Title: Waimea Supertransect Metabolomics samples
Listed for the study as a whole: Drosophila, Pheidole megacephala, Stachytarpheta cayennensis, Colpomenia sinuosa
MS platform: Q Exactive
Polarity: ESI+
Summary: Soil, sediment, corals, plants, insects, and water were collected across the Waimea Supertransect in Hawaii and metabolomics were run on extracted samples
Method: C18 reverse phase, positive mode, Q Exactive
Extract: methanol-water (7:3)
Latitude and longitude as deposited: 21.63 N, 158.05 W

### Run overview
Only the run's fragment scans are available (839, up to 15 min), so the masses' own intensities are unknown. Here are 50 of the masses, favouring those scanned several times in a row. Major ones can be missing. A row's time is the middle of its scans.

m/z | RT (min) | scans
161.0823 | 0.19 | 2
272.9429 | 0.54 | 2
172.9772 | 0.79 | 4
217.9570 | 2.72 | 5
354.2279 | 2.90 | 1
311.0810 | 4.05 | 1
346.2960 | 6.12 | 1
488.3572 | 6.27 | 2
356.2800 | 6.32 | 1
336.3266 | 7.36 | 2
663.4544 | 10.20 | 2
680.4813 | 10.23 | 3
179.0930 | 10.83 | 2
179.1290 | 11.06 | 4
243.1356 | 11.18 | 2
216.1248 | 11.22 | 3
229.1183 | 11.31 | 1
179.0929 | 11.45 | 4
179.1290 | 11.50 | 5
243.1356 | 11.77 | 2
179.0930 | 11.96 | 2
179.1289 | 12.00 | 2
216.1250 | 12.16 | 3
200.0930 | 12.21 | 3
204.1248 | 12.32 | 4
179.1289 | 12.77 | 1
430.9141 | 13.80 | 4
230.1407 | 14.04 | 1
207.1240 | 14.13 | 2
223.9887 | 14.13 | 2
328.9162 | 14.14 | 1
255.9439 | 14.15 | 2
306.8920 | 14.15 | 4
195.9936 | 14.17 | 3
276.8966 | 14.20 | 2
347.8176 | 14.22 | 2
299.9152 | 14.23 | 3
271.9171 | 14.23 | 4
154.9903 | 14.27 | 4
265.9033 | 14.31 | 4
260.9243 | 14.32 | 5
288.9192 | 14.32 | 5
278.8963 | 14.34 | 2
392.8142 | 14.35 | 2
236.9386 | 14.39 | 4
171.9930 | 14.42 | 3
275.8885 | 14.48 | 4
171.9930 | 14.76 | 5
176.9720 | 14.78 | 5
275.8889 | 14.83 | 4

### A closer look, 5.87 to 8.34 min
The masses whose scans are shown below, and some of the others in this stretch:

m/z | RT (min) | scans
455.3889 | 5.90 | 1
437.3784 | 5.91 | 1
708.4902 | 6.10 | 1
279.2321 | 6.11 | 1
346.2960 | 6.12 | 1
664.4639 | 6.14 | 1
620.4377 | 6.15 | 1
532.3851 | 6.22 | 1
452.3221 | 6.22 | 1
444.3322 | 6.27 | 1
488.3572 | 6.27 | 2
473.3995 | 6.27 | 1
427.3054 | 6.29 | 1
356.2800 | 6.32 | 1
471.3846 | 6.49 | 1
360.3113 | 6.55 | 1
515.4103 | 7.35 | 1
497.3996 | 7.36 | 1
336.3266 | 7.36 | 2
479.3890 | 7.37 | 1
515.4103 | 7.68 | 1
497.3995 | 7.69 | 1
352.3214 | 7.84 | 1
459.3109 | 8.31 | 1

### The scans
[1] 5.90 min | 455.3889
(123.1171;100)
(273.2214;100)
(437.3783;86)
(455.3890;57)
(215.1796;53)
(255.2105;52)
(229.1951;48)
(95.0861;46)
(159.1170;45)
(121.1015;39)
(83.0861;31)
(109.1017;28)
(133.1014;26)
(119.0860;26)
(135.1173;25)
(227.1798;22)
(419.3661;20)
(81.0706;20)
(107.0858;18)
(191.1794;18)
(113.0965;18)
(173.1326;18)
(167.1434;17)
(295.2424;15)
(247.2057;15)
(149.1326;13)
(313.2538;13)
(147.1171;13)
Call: Composition C31H51O2+; not identified further. Estimated probability 1.00.
Peaks:
81.0706 = C6H9+
83.0861 = C6H11+
95.0861 = C7H11+
107.0858 = C8H11+
109.1017 = C8H13+
113.0965 = C7H13O+
119.0860 = C9H11+
121.1015 = C9H13+
123.1171 = C9H15+
133.1014 = C10H13+
135.1173 = C10H15+
147.1171 = C11H15+
149.1326 = C11H17+
159.1170 = C12H15+
167.1434 = C11H19O+
173.1326 = C13H17+
191.1794 = C14H23+
215.1796 = C16H23+
227.1798 = C17H23+
229.1951 = C17H25+
247.2057 = C17H27O+
273.2214 = C19H29O+
295.2424 = C22H31+
313.2538 = C22H33O+
437.3783 = C31H49O+ loss of H2O
455.3890 = precursor

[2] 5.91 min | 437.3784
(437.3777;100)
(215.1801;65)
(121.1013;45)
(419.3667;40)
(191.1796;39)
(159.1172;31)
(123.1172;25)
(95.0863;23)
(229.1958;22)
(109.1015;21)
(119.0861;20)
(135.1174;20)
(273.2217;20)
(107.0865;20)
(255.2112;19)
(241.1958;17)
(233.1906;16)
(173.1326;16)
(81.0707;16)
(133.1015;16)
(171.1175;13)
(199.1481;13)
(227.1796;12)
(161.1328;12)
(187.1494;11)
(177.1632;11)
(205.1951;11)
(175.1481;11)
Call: Composition C31H49O+; not identified further. Estimated probability 0.98.
Peaks:
81.0707 = C6H9+
95.0863 = C7H11+
107.0865 = C8H11+
109.1015 = C8H13+
119.0861 = C9H11+
121.1013 = C9H13+
123.1172 = C9H15+
133.1015 = C10H13+
135.1174 = C10H15+
159.1172 = C12H15+
161.1328 = C12H17+
171.1175 = C13H15+
173.1326 = C13H17+
175.1481 = C13H19+
187.1494 = C14H19+
191.1796 = C14H23+
199.1481 = C15H19+
205.1951 = C15H25+
215.1801 = C16H23+
227.1796 = C17H23+
229.1958 = C17H25+
233.1906 = C16H25O+
241.1958 = C18H25+
255.2112 = C19H27+
273.2217 = C19H29O+
437.3777 = precursor

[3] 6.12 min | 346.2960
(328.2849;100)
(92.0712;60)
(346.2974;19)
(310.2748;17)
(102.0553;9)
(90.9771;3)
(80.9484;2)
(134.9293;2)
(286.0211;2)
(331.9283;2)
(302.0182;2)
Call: Likely formula C19H39NO4 ([M+H]+, ion C19H40NO4+). Estimated probability 1.00.
Structure candidates for C19H39NO4 [M+H]+, most likely first:
14% CCCCCCCCCCCCCCC(O)C(=O)NC(CO)CO (in silico)
86% not listed
Peaks:
92.0712 = C3H10NO2+
102.0553 = C4H8NO2+
310.2748 = C19H36NO2+ loss of 2 H2O
328.2849 = C19H38NO3+ loss of H2O
346.2974 = precursor

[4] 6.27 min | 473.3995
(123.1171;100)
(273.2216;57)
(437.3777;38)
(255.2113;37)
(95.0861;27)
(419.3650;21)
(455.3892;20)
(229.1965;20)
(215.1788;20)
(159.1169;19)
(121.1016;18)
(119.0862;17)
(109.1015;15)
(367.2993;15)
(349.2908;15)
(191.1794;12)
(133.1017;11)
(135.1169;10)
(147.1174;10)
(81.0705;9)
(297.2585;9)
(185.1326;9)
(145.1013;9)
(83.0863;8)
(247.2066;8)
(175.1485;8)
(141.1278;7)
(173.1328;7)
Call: Composition C31H53O3+; not identified further. Estimated probability 1.00.
Peaks:
81.0705 = C6H9+
83.0863 = C6H11+
95.0861 = C7H11+
109.1015 = C8H13+
119.0862 = C9H11+
121.1016 = C9H13+
123.1171 = C9H15+
133.1017 = C10H13+
135.1169 = C10H15+
141.1278 = C9H17O+
145.1013 = C11H13+
147.1174 = C11H15+
159.1169 = C12H15+
173.1328 = C13H17+
175.1485 = C13H19+
185.1326 = C14H17+
191.1794 = C14H23+
229.1965 = C17H25+
247.2066 = C17H27O+
255.2113 = C19H27+
273.2216 = C19H29O+
297.2585 = C22H33+
437.3777 = C31H49O+ loss of 2 H2O
455.3892 = C31H51O2+ loss of H2O

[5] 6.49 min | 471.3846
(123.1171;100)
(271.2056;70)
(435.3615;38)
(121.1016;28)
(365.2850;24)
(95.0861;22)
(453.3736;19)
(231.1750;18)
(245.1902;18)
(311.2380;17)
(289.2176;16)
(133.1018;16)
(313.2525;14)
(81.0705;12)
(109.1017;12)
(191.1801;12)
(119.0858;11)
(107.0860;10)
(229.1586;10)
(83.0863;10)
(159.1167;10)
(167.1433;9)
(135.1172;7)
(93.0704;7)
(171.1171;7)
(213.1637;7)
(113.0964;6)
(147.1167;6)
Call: Composition C31H51O3+; not identified further. Estimated probability 0.97.
Peaks:
81.0705 = C6H9+
83.0863 = C6H11+
93.0704 = C7H9+
95.0861 = C7H11+
107.0860 = C8H11+
109.1017 = C8H13+
113.0964 = C7H13O+
119.0858 = C9H11+
121.1016 = C9H13+
123.1171 = C9H15+
133.1018 = C10H13+
135.1172 = C10H15+
147.1167 = C11H15+
159.1167 = C12H15+
167.1433 = C11H19O+
171.1171 = C13H15+
191.1801 = C14H23+
213.1637 = C16H21+
229.1586 = C16H21O+
231.1750 = C16H23O+
245.1902 = C17H25O+
289.2176 = C19H29O2+
311.2380 = C22H31O+
453.3736 = C31H49O2+ loss of H2O

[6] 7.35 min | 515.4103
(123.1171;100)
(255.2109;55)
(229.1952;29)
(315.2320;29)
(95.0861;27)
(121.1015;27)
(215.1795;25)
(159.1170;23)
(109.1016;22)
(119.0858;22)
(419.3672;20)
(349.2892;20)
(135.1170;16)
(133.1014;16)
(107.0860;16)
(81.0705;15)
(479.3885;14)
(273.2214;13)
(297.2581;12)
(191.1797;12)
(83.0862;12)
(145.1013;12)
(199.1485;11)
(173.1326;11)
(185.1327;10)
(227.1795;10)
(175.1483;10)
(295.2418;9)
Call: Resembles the [M+H]+ spectrum of Eburicoic acid (C=C(CCC(C(=O)O)C1CCC2(C)C3=C(CCC12C)C1(C)CCC(O)C(C)(C)C1CC3)C(C)C, m/z 471.3833); the precursor differs by +C2H4O. So [M+H]+ of C33H54O4. Treat the relationship as a lead only.
Peaks:
81.0705 = C6H9+
83.0862 = C6H11+
95.0861 = C7H11+
107.0860 = C8H11+
109.1016 = C8H13+
119.0858 = C9H11+
121.1015 = C9H13+
123.1171 = C9H15+
133.1014 = C10H13+
135.1170 = C10H15+
145.1013 = C11H13+
159.1170 = C12H15+
173.1326 = C13H17+
175.1483 = C13H19+
185.1327 = C14H17+
199.1485 = C15H19+
215.1795 = C16H23+
227.1795 = C17H23+
229.1952 = C17H25+
255.2109 = C19H27+
273.2214 = C19H29O+
297.2581 = C22H33+

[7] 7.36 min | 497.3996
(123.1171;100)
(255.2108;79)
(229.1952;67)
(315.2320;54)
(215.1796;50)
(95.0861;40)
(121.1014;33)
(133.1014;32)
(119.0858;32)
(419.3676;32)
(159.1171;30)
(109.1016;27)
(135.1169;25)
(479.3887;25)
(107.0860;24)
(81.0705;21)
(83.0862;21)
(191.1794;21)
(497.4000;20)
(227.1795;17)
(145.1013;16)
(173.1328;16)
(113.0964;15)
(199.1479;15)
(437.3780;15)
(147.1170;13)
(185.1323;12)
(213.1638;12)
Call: Comes out with scan 6, and together they fit one molecule, C33H54O4, as [M+H]+ there and [M+H-H2O]+ here. The ion is then C33H53O3+.
Peaks:
81.0705 = C6H9+
83.0862 = C6H11+
95.0861 = C7H11+
107.0860 = C8H11+
109.1016 = C8H13+
113.0964 = C7H13O+
119.0858 = C9H11+
121.1014 = C9H13+
123.1171 = C9H15+
133.1014 = C10H13+
135.1169 = C10H15+
145.1013 = C11H13+
147.1170 = C11H15+
159.1171 = C12H15+
173.1328 = C13H17+
185.1323 = C14H17+
191.1794 = C14H23+
199.1479 = C15H19+
213.1638 = C16H21+
215.1796 = C16H23+
227.1795 = C17H23+
229.1952 = C17H25+
255.2108 = C19H27+
315.2320 = C21H31O2+
419.3676 = C31H47+ loss of C2H6O3
437.3780 = C31H49O+ loss of C2H4O2
479.3887 = C33H51O2+ loss of H2O
497.4000 = precursor

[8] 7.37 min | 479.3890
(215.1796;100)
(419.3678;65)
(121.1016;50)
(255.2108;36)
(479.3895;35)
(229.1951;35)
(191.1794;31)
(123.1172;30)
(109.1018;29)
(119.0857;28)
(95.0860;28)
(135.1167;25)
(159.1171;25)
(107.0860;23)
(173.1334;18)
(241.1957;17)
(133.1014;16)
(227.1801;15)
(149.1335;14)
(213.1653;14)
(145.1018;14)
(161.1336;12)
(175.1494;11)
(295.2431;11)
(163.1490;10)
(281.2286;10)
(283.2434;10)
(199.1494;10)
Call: Comes out with scan 6, and the two masses fit one molecule, C33H54O4, as [M+H]+ there and [M+H-2H2O]+ here. So this ion is probably C33H51O2+.
Peaks:
95.0860 = C7H11+
107.0860 = C8H11+
109.1018 = C8H13+
119.0857 = C9H11+
121.1016 = C9H13+
123.1172 = C9H15+
133.1014 = C10H13+
135.1167 = C10H15+
145.1018 = C11H13+
149.1335 = C11H17+
159.1171 = C12H15+
161.1336 = C12H17+
163.1490 = C12H19+
173.1334 = C13H17+
175.1494 = C13H19+
191.1794 = C14H23+
199.1494 = C15H19+
213.1653 = C16H21+
215.1796 = C16H23+
227.1801 = C17H23+
229.1951 = C17H25+
241.1957 = C18H25+
255.2108 = C19H27+
283.2434 = C21H31+
295.2431 = C22H31+
419.3678 = C31H47+ loss of C2H4O2
479.3895 = precursor

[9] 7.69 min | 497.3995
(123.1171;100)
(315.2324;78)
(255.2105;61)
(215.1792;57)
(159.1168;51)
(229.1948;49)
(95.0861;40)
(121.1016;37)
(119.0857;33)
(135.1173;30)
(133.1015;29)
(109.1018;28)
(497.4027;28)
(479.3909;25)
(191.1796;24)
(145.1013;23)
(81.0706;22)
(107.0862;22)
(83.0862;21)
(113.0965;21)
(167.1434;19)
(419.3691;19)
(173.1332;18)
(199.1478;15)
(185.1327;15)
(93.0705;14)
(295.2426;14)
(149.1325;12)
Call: Composition C33H53O3+; not identified further. Estimated probability 0.99. Class: Prenol lipids.
Peaks:
81.0706 = C6H9+
83.0862 = C6H11+
93.0705 = C7H9+
95.0861 = C7H11+
107.0862 = C8H11+
109.1018 = C8H13+
113.0965 = C7H13O+
119.0857 = C9H11+
121.1016 = C9H13+
123.1171 = C9H15+
133.1015 = C10H13+
135.1173 = C10H15+
145.1013 = C11H13+
149.1325 = C11H17+
159.1168 = C12H15+
167.1434 = C11H19O+
173.1332 = C13H17+
185.1327 = C14H17+
191.1796 = C14H23+
295.2426 = C22H31+
315.2324 = C21H31O2+
419.3691 = C31H47+ loss of C2H6O3
479.3909 = C33H51O2+ loss of H2O
497.4027 = precursor

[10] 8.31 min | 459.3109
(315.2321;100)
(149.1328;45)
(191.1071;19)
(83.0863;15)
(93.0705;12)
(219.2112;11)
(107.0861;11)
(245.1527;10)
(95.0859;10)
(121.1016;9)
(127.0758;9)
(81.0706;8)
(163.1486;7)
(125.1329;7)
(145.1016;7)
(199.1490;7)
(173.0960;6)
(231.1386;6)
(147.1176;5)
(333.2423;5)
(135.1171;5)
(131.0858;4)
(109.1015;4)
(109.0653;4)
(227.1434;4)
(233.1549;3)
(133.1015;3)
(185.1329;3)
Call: Composition C28H43O5+; not identified further. Estimated probability 0.98. Class: Prenol lipids.
Peaks:
81.0706 = C6H9+
83.0863 = C6H11+
93.0705 = C7H9+
95.0859 = C7H11+
107.0861 = C8H11+
109.0653 = C7H9O+
109.1015 = C8H13+
121.1016 = C9H13+
125.1329 = C9H17+
127.0758 = C7H11O2+
131.0858 = C10H11+
135.1171 = C10H15+
145.1016 = C11H13+
147.1176 = C11H15+
149.1328 = C11H17+
163.1486 = C12H19+
173.0960 = C12H13O+
191.1071 = C12H15O2+
199.1490 = C15H19+
219.2112 = C16H27+
231.1386 = C15H19O2+
315.2321 = C21H31O2+

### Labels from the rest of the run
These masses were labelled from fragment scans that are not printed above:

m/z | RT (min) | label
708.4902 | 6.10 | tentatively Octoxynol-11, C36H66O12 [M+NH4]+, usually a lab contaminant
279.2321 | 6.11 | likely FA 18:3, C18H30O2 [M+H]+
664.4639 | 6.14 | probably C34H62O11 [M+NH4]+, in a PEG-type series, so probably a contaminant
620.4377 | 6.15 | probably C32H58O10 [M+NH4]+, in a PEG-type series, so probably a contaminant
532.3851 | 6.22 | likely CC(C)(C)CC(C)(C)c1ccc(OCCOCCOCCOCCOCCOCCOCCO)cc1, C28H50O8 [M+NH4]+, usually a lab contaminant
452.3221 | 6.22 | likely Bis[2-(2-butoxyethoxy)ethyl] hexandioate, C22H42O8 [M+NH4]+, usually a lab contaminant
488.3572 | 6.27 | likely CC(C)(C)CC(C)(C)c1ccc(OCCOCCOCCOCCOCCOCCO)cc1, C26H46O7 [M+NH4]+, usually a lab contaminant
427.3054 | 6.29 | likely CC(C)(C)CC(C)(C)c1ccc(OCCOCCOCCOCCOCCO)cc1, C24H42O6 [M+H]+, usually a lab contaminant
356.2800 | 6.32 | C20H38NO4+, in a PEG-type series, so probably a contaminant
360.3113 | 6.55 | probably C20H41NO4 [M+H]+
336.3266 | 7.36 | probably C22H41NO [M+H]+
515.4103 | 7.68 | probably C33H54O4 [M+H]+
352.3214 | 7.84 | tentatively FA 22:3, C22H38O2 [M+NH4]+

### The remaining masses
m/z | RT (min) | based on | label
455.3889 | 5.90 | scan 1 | C31H51O2+
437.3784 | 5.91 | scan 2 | C31H49O+
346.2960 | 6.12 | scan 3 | probably C19H39NO4 [M+H]+
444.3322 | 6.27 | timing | probably [M+NH4]+ of the molecule that gives 427.3054 (likely CC(C)(C)CC(C)(C)c1ccc(OCCOCCOCCOCCOCCO)cc1), usually a lab contaminant
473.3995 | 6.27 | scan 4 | C31H53O3+
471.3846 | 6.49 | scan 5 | C31H51O3+
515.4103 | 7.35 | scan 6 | probably C33H54O4 [M+H]+
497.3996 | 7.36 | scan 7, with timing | probably [M+H-H2O]+ of the molecule that gives 515.4103 (C33H54O4)
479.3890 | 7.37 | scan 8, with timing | probably [M+H-2H2O]+ of the molecule that gives 515.4103 (C33H54O4)
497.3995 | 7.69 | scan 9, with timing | probably [M+H-H2O]+ of the molecule that gives 515.4103 (C33H54O4)
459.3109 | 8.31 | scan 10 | C28H43O5+

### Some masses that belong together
- At 6.29 min, 2 masses probably come from one molecule, likely CC(C)(C)CC(C)(C)c1ccc(OCCOCCOCCOCCOCCO)cc1 (C24H42O6), usually a lab contaminant: 427.3054 [M+H]+ and 444.3322 [M+NH4]+.
- At 7.35 min, 3 masses probably come from one molecule, C33H54O4: 515.4103 [M+H]+, 497.3996 [M+H-H2O]+ and 479.3890 [M+H-2H2O]+.
- At 7.68 min, 2 masses probably come from one molecule, C33H54O4: 515.4103 [M+H]+ and 497.3995 [M+H-H2O]+.